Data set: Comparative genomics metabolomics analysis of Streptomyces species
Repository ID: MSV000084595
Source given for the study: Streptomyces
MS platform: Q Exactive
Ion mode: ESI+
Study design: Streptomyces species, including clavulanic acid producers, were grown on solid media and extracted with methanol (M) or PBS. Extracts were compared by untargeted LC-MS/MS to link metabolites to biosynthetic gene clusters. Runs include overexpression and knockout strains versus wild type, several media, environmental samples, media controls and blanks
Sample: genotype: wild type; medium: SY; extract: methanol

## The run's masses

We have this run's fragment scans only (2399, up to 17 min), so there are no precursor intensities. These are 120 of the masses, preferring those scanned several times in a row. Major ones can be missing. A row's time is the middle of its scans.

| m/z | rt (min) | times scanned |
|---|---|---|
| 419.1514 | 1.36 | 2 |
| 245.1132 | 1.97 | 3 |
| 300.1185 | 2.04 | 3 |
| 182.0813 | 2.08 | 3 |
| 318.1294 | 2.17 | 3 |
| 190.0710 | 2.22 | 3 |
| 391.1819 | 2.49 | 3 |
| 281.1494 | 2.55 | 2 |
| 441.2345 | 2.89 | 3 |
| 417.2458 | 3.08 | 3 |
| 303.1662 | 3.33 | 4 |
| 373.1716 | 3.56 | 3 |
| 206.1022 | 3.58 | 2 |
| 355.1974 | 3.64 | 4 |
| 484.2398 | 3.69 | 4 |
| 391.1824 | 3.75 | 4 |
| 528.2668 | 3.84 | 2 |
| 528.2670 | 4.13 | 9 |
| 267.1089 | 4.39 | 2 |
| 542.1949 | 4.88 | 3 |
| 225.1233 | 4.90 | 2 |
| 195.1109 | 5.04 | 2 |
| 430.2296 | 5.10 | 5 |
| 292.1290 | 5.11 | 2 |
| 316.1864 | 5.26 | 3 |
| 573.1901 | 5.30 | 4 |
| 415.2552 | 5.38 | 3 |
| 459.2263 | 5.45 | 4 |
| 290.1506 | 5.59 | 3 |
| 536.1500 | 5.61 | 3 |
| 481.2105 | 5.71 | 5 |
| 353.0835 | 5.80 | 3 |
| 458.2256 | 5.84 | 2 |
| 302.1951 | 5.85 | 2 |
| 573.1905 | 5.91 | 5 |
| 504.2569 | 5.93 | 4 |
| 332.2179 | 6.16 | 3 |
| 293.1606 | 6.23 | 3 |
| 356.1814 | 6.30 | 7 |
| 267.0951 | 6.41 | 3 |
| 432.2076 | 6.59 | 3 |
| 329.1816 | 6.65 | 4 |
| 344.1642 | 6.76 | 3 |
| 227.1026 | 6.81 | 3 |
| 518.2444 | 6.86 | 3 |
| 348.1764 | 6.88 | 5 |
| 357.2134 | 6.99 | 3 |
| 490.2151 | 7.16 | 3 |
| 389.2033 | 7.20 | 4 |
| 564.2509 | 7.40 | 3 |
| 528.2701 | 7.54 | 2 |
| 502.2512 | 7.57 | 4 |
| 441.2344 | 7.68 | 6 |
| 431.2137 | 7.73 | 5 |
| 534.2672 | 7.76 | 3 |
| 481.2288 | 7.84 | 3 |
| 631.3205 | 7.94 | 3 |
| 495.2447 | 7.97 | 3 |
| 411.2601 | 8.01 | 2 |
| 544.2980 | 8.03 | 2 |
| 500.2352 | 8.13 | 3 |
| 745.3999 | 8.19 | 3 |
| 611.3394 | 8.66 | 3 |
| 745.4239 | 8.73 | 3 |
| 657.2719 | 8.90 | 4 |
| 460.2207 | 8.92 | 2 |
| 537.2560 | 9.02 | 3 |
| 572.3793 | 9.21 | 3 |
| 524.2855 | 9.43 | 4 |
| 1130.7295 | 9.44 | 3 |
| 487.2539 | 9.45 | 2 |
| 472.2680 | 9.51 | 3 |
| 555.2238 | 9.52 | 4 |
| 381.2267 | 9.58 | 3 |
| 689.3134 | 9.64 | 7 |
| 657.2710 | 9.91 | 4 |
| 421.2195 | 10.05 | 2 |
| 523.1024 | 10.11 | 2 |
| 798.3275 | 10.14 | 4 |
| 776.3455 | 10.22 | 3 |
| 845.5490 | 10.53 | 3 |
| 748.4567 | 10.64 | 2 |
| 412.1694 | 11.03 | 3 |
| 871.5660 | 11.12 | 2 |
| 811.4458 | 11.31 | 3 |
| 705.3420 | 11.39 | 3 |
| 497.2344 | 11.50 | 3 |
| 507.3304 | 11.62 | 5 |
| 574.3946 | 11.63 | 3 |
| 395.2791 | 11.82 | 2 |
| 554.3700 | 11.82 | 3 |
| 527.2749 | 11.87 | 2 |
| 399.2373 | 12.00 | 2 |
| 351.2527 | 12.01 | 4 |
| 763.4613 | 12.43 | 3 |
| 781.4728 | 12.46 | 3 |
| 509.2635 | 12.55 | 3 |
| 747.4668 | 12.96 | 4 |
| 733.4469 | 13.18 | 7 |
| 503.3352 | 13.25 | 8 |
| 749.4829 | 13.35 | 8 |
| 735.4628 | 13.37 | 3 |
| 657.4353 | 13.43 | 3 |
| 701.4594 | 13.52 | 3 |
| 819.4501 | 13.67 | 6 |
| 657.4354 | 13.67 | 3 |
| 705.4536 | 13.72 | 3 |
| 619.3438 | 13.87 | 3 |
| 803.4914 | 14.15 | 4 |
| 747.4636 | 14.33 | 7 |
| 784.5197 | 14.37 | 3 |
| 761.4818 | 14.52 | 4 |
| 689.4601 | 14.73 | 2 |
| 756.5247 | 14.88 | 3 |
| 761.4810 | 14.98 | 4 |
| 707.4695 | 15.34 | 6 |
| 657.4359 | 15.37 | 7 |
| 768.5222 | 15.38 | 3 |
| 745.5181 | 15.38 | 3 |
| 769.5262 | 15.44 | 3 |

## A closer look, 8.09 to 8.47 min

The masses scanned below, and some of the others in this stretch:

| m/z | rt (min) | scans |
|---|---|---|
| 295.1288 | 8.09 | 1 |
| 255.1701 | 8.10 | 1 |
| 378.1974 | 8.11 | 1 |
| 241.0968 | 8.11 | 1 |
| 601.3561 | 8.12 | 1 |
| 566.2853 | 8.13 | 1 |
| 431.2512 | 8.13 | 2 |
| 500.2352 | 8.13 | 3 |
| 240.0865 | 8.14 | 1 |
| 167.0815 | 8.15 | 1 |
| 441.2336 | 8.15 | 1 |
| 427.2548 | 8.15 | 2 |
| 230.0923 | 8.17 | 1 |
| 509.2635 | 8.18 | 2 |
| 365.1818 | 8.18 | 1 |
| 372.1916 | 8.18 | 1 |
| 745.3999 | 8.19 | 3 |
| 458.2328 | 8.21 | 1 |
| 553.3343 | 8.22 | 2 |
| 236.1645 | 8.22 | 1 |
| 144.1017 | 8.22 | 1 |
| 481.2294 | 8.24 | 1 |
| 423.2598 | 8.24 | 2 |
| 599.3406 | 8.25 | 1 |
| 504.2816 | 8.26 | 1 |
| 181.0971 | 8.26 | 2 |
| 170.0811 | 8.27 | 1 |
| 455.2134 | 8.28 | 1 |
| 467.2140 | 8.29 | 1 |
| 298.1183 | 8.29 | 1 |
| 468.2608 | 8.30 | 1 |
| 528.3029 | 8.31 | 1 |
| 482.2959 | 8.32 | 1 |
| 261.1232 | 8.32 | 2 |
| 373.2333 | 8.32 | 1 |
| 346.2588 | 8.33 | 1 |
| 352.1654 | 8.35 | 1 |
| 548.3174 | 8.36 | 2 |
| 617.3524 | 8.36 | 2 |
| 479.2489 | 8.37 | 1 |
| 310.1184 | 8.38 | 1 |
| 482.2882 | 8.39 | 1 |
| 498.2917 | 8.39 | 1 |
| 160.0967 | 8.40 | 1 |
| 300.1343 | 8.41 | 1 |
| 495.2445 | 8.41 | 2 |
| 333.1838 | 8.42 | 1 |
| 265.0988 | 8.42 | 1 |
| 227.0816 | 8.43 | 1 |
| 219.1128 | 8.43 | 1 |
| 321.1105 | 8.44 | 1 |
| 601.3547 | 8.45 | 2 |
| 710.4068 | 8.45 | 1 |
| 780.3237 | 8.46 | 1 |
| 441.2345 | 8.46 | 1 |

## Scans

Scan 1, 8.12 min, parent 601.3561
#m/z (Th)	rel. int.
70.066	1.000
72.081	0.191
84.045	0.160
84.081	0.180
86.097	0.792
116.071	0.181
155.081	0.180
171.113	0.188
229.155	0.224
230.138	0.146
Low-mass fragments fit 171.113 C8H15N2O2+, 155.081 C7H11N2O2+, 116.071 C5H10NO2+, 86.097 C5H12N+, 84.081 C5H10N+, 84.045 C4H6NO+. Often a marker: 86.097 (leucine or isoleucine immonium), 84.081 (lysine or pipecolate immonium), 84.045 (glutamate or glutamine fragment); isomers are possible. Formula: undetermined. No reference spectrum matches.

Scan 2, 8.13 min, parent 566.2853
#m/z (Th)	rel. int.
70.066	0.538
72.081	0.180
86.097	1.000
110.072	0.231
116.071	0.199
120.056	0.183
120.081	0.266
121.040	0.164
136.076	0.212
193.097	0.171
Low-mass fragments fit 136.076 C8H10NO+, 120.081 C8H10N+, 120.056 C6H6N3+, 116.071 C5H10NO2+, 110.072 C5H8N3+, 86.097 C5H12N+. Often a marker: 136.076 (tyrosine immonium), 120.081 (phenylalanine immonium), 110.072 (histidine immonium); isomers are possible. Formula: undetermined. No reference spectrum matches.

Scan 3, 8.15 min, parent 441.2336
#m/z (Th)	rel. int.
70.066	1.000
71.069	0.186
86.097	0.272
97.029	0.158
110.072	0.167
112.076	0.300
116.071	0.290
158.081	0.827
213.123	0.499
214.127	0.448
Likely formula C20H32N4O7 ([M+H]+, ion C20H33N4O7+).
Peaks:
  m/z 70.066 C4H8N+
  m/z 86.097 C5H12N+
  m/z 97.029 C5H5O2+
  m/z 110.072 C5H8N3+
  m/z 112.076 C6H10NO+
  m/z 116.071 C5H10NO2+
  m/z 158.081 C7H12NO3+
  m/z 213.123 C10H17N2O3+

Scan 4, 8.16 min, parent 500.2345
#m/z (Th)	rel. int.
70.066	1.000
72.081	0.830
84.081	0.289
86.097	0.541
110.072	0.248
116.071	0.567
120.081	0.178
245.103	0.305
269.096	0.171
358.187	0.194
Low-mass fragments fit 120.081 C8H10N+, 116.071 C5H10NO2+, 110.072 C5H8N3+, 86.097 C5H12N+, 84.081 C5H10N+. Often a marker: 120.081 (phenylalanine immonium), 110.072 (histidine immonium), 86.097 (leucine or isoleucine immonium); isomers are possible. Formula: undetermined. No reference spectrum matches.

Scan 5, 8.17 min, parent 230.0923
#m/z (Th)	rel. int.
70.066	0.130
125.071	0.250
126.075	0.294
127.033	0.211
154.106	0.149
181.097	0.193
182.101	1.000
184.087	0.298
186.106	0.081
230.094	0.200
Precursor loses CH2O2 to 184.087. Formula: undetermined. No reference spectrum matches.

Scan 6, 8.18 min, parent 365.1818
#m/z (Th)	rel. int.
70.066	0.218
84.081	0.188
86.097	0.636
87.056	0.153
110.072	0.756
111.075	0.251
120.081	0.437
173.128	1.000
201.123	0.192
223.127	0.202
Best ion formula, uncertain: C17H25N4O5+.
Peaks:
  m/z 70.066 C4H8N+
  m/z 84.081 C5H10N+
  m/z 86.097 C5H12N+
  m/z 87.056 C3H7N2O+
  m/z 110.072 C5H8N3+
  m/z 120.081 C8H10N+
  m/z 173.128 C8H17N2O2+
  m/z 201.123 C9H17N2O3+

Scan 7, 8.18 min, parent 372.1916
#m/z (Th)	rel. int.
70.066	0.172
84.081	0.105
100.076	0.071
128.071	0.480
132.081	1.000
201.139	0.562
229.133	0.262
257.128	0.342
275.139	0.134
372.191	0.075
Likely formula C20H25N3O4 ([M+H]+, ion C20H26N3O4+).
Peaks:
  m/z 70.066 C4H8N+
  m/z 84.081 C5H10N+
  m/z 100.076 C5H10NO+
  m/z 128.071 C6H10NO2+
  m/z 132.081 C9H10N+
  m/z 201.139 C13H17N2+
  m/z 229.133 C14H17N2O+
  m/z 257.128 C15H17N2O2+
  m/z 275.139 C15H19N2O3+
  m/z 372.191 precursor

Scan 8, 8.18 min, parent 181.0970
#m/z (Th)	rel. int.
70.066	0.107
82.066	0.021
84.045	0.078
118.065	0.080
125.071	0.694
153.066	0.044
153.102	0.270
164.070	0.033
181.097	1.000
Ion formula C9H13N2O2+; adduct and structure open.
Peaks:
  m/z 70.066 C4H8N+
  m/z 84.045 C4H6NO+
  m/z 118.065 C8H8N+
  m/z 125.071 C6H9N2O+
  m/z 153.066 C7H9N2O2+
  m/z 153.102 C8H13N2O+
  m/z 164.070 C9H10NO2+
  m/z 181.097 precursor

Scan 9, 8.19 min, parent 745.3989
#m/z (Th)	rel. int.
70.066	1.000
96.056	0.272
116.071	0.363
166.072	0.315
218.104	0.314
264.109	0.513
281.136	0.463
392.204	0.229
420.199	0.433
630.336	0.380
Low-mass fragments fit 166.072 C6H8N5O+, 116.071 C5H10NO2+, 96.056 C4H6N3+. Formula: undetermined. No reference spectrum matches.

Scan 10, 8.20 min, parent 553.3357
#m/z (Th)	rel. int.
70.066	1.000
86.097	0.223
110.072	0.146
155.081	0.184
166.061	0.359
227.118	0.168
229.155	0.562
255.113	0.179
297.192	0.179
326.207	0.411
Likely formula C26H44N6O7 ([M+H]+, ion C26H45N6O7+). Likely class: Polypeptides.
Peaks:
  m/z 70.066 C4H8N+
  m/z 86.097 C5H12N+
  m/z 110.072 C5H8N3+
  m/z 155.081 C7H11N2O2+
  m/z 166.061 C7H8N3O2+
  m/z 227.118 C14H15N2O+
  m/z 229.155 C11H21N2O3+
  m/z 255.113 C15H15N2O2+
  m/z 326.207 C16H28N3O4+

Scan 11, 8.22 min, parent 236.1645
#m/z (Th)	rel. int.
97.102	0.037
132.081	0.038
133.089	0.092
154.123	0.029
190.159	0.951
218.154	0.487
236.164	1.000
Likely formula C14H21NO2 ([M+H]+, ion C14H22NO2+).
Peaks:
  m/z 190.159 C13H20N+
  m/z 218.154 C14H20NO+
  m/z 236.164 precursor

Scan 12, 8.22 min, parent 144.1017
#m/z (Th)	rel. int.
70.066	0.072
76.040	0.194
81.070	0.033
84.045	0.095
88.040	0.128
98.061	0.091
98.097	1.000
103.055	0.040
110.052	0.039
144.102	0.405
Ion formula C7H14NO2+; adduct and structure open. Likely class: Carboxylic acids and derivatives.
Peaks:
  m/z 70.066 C4H8N+
  m/z 76.040 C2H6NO2+
  m/z 84.045 C4H6NO+
  m/z 88.040 C3H6NO2+
  m/z 98.061 C5H8NO+
  m/z 98.097 C6H12N+
  m/z 144.102 precursor

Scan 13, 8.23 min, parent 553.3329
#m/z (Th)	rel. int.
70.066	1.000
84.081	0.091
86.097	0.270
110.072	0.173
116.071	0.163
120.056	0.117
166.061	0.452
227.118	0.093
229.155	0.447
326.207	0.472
Likely formula C26H44N6O7 ([M+H]+, ion C26H45N6O7+). Likely class: Polypeptides.
Peaks:
  m/z 70.066 C4H8N+
  m/z 84.081 C5H10N+
  m/z 86.097 C5H12N+
  m/z 110.072 C5H8N3+
  m/z 116.071 C5H10NO2+
  m/z 120.056 C6H6N3+
  m/z 166.061 C7H8N3O2+
  m/z 227.118 C14H15N2O+
  m/z 229.155 C11H21N2O3+
  m/z 326.207 C16H28N3O4+

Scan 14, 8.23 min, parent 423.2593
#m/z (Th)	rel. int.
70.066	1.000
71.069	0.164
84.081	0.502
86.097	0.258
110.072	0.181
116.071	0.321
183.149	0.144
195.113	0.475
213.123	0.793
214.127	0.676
Likely formula C21H34N4O5 ([M+H]+, ion C21H35N4O5+). Likely class: Polypeptides.
Peaks:
  m/z 70.066 C4H8N+
  m/z 84.081 C5H10N+
  m/z 86.097 C5H12N+
  m/z 110.072 C5H8N3+
  m/z 116.071 C5H10NO2+
  m/z 183.149 C10H19N2O+
  m/z 195.113 C10H15N2O2+
  m/z 213.123 C10H17N2O3+

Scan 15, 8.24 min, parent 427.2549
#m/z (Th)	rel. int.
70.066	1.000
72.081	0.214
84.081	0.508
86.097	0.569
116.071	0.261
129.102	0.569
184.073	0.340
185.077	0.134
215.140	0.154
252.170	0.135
Low-mass fragments fit 129.102 C6H13N2O+, 116.071 C5H10NO2+, 86.097 C5H12N+, 84.081 C5H10N+. Often a marker: 84.081 (lysine or pipecolate immonium); isomers are possible. Formula: undetermined. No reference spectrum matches.

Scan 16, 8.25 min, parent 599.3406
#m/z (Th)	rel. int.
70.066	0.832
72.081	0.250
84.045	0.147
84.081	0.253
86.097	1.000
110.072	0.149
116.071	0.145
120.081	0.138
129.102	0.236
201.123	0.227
Low-mass fragments fit 129.102 C6H13N2O+, 120.081 C8H10N+, 116.071 C5H10NO2+, 110.072 C5H8N3+, 86.097 C5H12N+, 84.081 C5H10N+, 84.045 C4H6NO+. Often a marker: 86.097 (leucine or isoleucine immonium), 84.081 (lysine or pipecolate immonium); isomers are possible. Formula: undetermined. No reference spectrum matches.

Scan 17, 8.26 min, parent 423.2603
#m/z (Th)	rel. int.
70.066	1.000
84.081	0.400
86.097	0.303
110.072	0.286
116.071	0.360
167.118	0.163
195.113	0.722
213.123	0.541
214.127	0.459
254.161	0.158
Likely formula C21H34N4O5 ([M+H]+, ion C21H35N4O5+). Likely class: Polypeptides.
Peaks:
  m/z 70.066 C4H8N+
  m/z 84.081 C5H10N+
  m/z 86.097 C5H12N+
  m/z 110.072 C5H8N3+
  m/z 116.071 C5H10NO2+
  m/z 167.118 C9H15N2O+
  m/z 195.113 C10H15N2O2+
  m/z 213.123 C10H17N2O3+

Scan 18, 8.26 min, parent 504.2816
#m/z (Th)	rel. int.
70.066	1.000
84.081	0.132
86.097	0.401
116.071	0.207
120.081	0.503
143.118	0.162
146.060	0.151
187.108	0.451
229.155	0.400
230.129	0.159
Likely formula C25H37N5O6 ([M+H]+, ion C25H38N5O6+).
Peaks:
  m/z 70.066 C4H8N+
  m/z 84.081 C5H10N+
  m/z 86.097 C5H12N+
  m/z 116.071 C5H10NO2+
  m/z 120.081 C8H10N+
  m/z 143.118 C7H15N2O+
  m/z 146.060 C9H8NO+
  m/z 187.108 C8H15N2O3+
  m/z 229.155 C11H21N2O3+
  m/z 230.129 C13H16N3O+

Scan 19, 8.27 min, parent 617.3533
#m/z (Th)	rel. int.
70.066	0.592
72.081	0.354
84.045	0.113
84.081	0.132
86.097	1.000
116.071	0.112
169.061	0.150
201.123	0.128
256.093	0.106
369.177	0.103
Low-mass fragments fit 169.061 C7H9N2O3+, 116.071 C5H10NO2+, 86.097 C5H12N+, 84.081 C5H10N+, 84.045 C4H6NO+. Often a marker: 86.097 (leucine or isoleucine immonium); isomers are possible. Formula: undetermined. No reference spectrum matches.

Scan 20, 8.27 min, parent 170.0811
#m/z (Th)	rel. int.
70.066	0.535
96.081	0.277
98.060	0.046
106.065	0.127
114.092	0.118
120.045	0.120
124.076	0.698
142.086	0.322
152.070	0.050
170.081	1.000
Ion formula C8H12NO3+; adduct and structure open.
Peaks:
  m/z 70.066 C4H8N+
  m/z 96.081 C6H10N+
  m/z 98.060 C5H8NO+
  m/z 106.065 C7H8N+
  m/z 114.092 C6H12NO+
  m/z 120.045 C7H6NO+
  m/z 124.076 C7H10NO+
  m/z 142.086 C7H12NO2+
  m/z 152.070 C8H10NO2+
  m/z 170.081 precursor
Possible structures for C8H11NO3 [M+H]+ (probability):
  CC1OC(=O)C2CCCN2C1=O (13%)
  other (87%)

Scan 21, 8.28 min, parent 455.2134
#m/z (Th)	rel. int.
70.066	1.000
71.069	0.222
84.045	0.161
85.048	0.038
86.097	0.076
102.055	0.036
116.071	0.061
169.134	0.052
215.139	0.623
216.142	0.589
Ion formula C20H31N4O8+; adduct and structure open. Likely class: Polypeptides.
Peaks:
  m/z 70.066 C4H8N+
  m/z 84.045 C4H6NO+
  m/z 86.097 C5H12N+
  m/z 116.071 C5H10NO2+
  m/z 169.134 C9H17N2O+
  m/z 215.139 C10H19N2O3+

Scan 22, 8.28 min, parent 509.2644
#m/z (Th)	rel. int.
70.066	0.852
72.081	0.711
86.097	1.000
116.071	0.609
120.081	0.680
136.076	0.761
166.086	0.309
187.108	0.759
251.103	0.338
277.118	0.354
Low-mass fragments fit 136.076 C8H10NO+, 120.081 C8H10N+, 116.071 C5H10NO2+, 86.097 C5H12N+. Often a marker: 136.076 (tyrosine immonium), 120.081 (phenylalanine immonium), 86.097 (leucine or isoleucine immonium); isomers are possible. Formula: undetermined. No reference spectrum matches.

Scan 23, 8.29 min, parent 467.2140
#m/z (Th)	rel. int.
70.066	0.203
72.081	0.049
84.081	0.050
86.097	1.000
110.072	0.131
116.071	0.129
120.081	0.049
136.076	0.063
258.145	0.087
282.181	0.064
Low-mass fragments fit 136.076 C8H10NO+, 116.071 C5H10NO2+, 110.072 C5H8N3+, 86.097 C5H12N+, 84.081 C5H10N+. Often a marker: 86.097 (leucine or isoleucine immonium); isomers are possible. Formula: undetermined. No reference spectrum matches.

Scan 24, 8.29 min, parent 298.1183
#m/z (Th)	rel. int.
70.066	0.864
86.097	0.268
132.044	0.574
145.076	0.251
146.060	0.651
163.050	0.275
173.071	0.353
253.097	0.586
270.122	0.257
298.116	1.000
Precursor loses CH3NO to 253.097. Low-mass fragments fit 173.071 C10H9N2O+, 163.050 C8H7N2O2+, 146.060 C9H8NO+, 145.076 C9H9N2+, 86.097 C5H12N+. Often a marker: 86.097 (leucine or isoleucine immonium); isomers are possible. Formula: undetermined. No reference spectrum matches.

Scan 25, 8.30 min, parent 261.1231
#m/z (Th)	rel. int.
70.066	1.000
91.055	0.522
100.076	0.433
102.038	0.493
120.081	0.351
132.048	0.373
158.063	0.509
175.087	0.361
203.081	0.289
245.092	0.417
Likely cyclo(tyrosyl-prolyl), O=C1NC(Cc2ccc(O)cc2)C(=O)N2CCCC12 or a close isomer (C14H16N2O3, [M+H]+).
Peaks:
  m/z 70.066 C4H8N+
  m/z 91.055 C7H7+
  m/z 100.076 C5H10NO+
  m/z 120.081 C8H10N+
  m/z 175.087 C10H11N2O+
  m/z 203.081 C11H11N2O2+
  m/z 245.092 C13H13N2O3+

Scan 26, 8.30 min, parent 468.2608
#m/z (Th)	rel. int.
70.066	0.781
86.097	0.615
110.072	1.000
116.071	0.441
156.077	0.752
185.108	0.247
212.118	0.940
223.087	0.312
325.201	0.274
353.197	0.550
Low-mass fragments fit 156.077 C6H10N3O2+, 116.071 C5H10NO2+, 110.072 C5H8N3+, 86.097 C5H12N+. Often a marker: 110.072 (histidine immonium), 86.097 (leucine or isoleucine immonium); isomers are possible. Formula: undetermined. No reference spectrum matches.

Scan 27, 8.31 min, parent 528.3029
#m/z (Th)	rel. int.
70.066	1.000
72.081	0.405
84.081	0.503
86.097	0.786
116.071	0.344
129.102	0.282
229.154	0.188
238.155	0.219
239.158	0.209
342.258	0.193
Best ion formula, uncertain: C24H42N5O8+. This spectrum alone may not be enough to confirm it.
Peaks:
  m/z 70.066 C4H8N+
  m/z 72.081 C4H10N+
  m/z 84.081 C5H10N+
  m/z 86.097 C5H12N+
  m/z 116.071 C5H10NO2+
  m/z 129.102 C6H13N2O+
  m/z 229.154 C11H21N2O3+
  m/z 238.155 C12H20N3O2+

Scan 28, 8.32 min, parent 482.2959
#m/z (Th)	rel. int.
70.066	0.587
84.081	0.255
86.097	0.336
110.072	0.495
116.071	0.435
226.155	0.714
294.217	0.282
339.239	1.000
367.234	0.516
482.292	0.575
Low-mass fragments fit 116.071 C5H10NO2+, 110.072 C5H8N3+, 86.097 C5H12N+, 84.081 C5H10N+. Often a marker: 110.072 (histidine immonium), 86.097 (leucine or isoleucine immonium), 84.081 (lysine or pipecolate immonium); isomers are possible. Formula: undetermined. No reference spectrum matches.

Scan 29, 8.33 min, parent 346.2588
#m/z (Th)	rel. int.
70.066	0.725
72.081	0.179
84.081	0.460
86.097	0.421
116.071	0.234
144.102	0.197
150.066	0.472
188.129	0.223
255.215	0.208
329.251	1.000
Best ion formula, uncertain: C18H36NO5+.
Peaks:
  m/z 70.066 C4H8N+
  m/z 72.081 C4H10N+
  m/z 84.081 C5H10N+
  m/z 86.097 C5H12N+
  m/z 116.071 C5H10NO2+
  m/z 144.102 C7H14NO2+
  m/z 188.129 C9H18NO3+

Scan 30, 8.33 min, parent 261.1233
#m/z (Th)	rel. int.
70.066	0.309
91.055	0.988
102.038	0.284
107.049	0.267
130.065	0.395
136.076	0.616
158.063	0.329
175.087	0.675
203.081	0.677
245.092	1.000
Likely formula C14H16N2O3 ([M+H]+, ion C14H17N2O3+).
Peaks:
  m/z 70.066 C4H8N+
  m/z 91.055 C7H7+
  m/z 107.049 C7H7O+
  m/z 130.065 C9H8N+
  m/z 136.076 C8H10NO+
  m/z 175.087 C10H11N2O+
  m/z 203.081 C11H11N2O2+
  m/z 245.092 C13H13N2O3+

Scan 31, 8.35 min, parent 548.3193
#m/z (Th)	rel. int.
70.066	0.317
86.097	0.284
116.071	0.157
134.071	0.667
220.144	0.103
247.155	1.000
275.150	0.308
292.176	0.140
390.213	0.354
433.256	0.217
Low-mass fragments fit 134.071 C7H8N3+, 116.071 C5H10NO2+, 86.097 C5H12N+. Often a marker: 86.097 (leucine or isoleucine immonium); isomers are possible. Tentative formulas, best first: C26H42N7O6+ 0.11. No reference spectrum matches.

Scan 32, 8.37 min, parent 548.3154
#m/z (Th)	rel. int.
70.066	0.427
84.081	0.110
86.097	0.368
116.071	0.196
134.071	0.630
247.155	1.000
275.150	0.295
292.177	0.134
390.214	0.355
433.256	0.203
Low-mass fragments fit 134.071 C7H8N3+, 116.071 C5H10NO2+, 86.097 C5H12N+, 84.081 C5H10N+. Often a marker: 86.097 (leucine or isoleucine immonium); isomers are possible. Formula: undetermined. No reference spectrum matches.

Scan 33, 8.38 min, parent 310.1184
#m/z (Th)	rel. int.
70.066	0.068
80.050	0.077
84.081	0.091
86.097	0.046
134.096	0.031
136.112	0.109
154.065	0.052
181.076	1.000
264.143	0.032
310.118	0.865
Likely formula C17H15N3O3 ([M+H]+, ion C17H16N3O3+).
Peaks:
  m/z 70.066 C4H8N+
  m/z 80.050 C5H6N+
  m/z 84.081 C5H10N+
  m/z 154.065 C11H8N+
  m/z 181.076 C12H9N2+
  m/z 310.118 precursor

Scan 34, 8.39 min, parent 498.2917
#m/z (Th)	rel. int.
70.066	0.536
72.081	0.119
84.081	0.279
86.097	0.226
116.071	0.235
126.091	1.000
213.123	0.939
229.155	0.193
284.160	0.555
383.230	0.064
Likely formula C23H39N5O7 ([M+H]+, ion C23H40N5O7+).
Peaks:
  m/z 70.066 C4H8N+
  m/z 72.081 C4H10N+
  m/z 84.081 C5H10N+
  m/z 86.097 C5H12N+
  m/z 116.071 C5H10NO2+
  m/z 126.091 C7H12NO+
  m/z 213.123 C10H17N2O3+
  m/z 229.155 C11H21N2O3+
  m/z 284.160 C13H22N3O4+
  m/z 383.230 C18H31N4O5+
Possible structures for C23H39N5O7 [M+H]+ (probability):
  CC(C)CC(N)C(=O)NC(C(=O)NC(C)C(=O)N1CCCC1C(=O)N1CCCC1C(=O)O)C(C)O (in silico) (13%)
  other (87%)

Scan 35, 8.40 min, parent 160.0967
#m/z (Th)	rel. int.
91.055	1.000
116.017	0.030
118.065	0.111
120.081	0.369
Best ion formula, uncertain: C7H14NO3+.

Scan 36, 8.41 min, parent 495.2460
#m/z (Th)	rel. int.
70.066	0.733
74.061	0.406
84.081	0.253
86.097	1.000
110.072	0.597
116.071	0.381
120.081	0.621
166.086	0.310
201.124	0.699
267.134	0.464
Likely formula C23H34N4O8 ([M+H]+, ion C23H35N4O8+).
Peaks:
  m/z 70.066 C4H8N+
  m/z 74.061 C3H8NO+
  m/z 84.081 C5H10N+
  m/z 86.097 C5H12N+
  m/z 110.072 C5H8N3+
  m/z 116.071 C5H10NO2+
  m/z 120.081 C8H10N+
  m/z 166.086 C9H12NO2+
  m/z 201.124 C9H17N2O3+
  m/z 267.134 C13H19N2O4+

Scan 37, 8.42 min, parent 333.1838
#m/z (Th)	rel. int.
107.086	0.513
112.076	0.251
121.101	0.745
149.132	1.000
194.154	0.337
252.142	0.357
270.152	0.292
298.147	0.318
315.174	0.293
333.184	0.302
Likely formula C15H28N2O4S ([M+H]+, ion C15H29N2O4S+). Likely class: Carboxylic acids and derivatives.
Peaks:
  m/z 107.086 C8H11+
  m/z 112.076 C6H10NO+
  m/z 121.101 C9H13+
  m/z 149.132 C11H17+
  m/z 194.154 C12H20NO+
  m/z 252.142 C14H22NOS+
  m/z 270.152 C14H24NO2S+
  m/z 298.147 C15H24NO3S+
  m/z 315.174 C15H27N2O3S+
  m/z 333.184 precursor

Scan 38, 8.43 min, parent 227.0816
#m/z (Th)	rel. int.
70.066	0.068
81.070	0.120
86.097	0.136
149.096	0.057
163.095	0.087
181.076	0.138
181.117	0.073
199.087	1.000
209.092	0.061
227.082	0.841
Likely formula C13H10N2O2 ([M+H]+, ion C13H11N2O2+).
Peaks:
  m/z 181.076 C12H9N2+
  m/z 199.087 C12H11N2O+
  m/z 227.082 precursor

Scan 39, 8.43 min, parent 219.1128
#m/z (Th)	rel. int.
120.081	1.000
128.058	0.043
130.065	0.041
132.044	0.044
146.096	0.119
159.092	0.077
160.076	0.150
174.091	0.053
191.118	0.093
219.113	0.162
Likely formula C12H14N2O2 ([M+H]+, ion C12H15N2O2+). Likely class: Carboxylic acids and derivatives.
Peaks:
  m/z 120.081 C8H10N+
  m/z 130.065 C9H8N+
  m/z 132.044 C8H6NO+
  m/z 146.096 C10H12N+
  m/z 159.092 C10H11N2+
  m/z 160.076 C10H10NO+
  m/z 174.091 C11H12NO+
  m/z 191.118 C11H15N2O+
  m/z 219.113 precursor
Possible structures for C12H14N2O2 [M+H]+ (probability):
  Cyclo(L-Phe-Ala), CC1NC(=O)C(Cc2ccccc2)NC1=O (45%)
  other (55%)

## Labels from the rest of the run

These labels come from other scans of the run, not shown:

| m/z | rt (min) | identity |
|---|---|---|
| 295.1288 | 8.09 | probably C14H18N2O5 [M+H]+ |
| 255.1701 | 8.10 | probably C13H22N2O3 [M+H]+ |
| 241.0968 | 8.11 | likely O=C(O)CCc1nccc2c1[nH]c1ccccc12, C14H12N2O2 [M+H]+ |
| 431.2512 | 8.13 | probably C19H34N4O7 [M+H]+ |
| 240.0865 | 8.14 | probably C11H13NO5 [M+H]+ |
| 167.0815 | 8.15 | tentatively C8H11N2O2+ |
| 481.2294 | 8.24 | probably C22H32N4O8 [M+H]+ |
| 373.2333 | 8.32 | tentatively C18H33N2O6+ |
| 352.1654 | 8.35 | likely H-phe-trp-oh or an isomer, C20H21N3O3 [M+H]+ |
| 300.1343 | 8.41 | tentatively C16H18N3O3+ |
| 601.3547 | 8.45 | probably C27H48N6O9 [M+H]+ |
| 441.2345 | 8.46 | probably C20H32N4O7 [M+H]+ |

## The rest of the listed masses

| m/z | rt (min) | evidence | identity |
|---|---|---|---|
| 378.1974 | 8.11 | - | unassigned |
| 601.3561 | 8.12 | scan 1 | unassigned |
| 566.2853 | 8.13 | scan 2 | unassigned |
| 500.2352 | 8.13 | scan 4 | unassigned |
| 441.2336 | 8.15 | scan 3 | probably C20H32N4O7 [M+H]+ |
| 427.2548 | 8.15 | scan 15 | unassigned |
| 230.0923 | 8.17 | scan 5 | unassigned |
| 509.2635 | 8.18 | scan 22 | unassigned |
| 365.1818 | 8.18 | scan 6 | tentatively C17H25N4O5+ |
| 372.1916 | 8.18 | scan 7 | probably C20H25N3O4 [M+H]+ |
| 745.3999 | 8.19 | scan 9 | unassigned |
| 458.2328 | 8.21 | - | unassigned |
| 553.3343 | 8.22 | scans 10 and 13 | probably C26H44N6O7 [M+H]+ |
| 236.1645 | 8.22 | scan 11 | probably C14H21NO2 [M+H]+ |
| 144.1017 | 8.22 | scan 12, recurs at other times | C7H14NO2+ (perhaps background, or a peak's tail) |
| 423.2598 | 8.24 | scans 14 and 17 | probably C21H34N4O5 [M+H]+ |
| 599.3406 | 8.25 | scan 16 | unassigned |
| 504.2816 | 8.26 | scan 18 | probably C25H37N5O6 [M+H]+ |
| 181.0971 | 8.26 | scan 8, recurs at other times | C9H13N2O2+ (perhaps background, or a peak's tail) |
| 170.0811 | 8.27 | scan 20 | C8H12NO3+ |
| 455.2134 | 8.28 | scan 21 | C20H31N4O8+ |
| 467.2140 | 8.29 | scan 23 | unassigned |
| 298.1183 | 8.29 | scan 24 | unassigned |
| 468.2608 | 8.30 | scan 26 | unassigned |
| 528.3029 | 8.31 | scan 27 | tentatively C24H42N5O8+ |
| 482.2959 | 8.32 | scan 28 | unassigned |
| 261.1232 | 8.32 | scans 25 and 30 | likely cyclo(tyrosyl-prolyl) or an isomer, C14H16N2O3 [M+H]+ |
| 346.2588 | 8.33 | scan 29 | tentatively C18H36NO5+ |
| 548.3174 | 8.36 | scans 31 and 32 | unassigned |
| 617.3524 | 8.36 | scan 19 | unassigned |
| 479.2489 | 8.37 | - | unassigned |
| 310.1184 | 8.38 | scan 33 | probably C17H15N3O3 [M+H]+ |
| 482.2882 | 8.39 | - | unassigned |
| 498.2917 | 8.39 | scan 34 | probably C23H39N5O7 [M+H]+ |
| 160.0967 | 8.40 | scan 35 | tentatively C7H14NO3+ |
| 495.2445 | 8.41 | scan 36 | probably C23H34N4O8 [M+H]+ |
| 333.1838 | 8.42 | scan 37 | probably C15H28N2O4S [M+H]+ |
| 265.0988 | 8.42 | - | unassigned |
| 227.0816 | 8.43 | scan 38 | probably C13H10N2O2 [M+H]+ |
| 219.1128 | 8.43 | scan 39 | probably C12H14N2O2 [M+H]+ |
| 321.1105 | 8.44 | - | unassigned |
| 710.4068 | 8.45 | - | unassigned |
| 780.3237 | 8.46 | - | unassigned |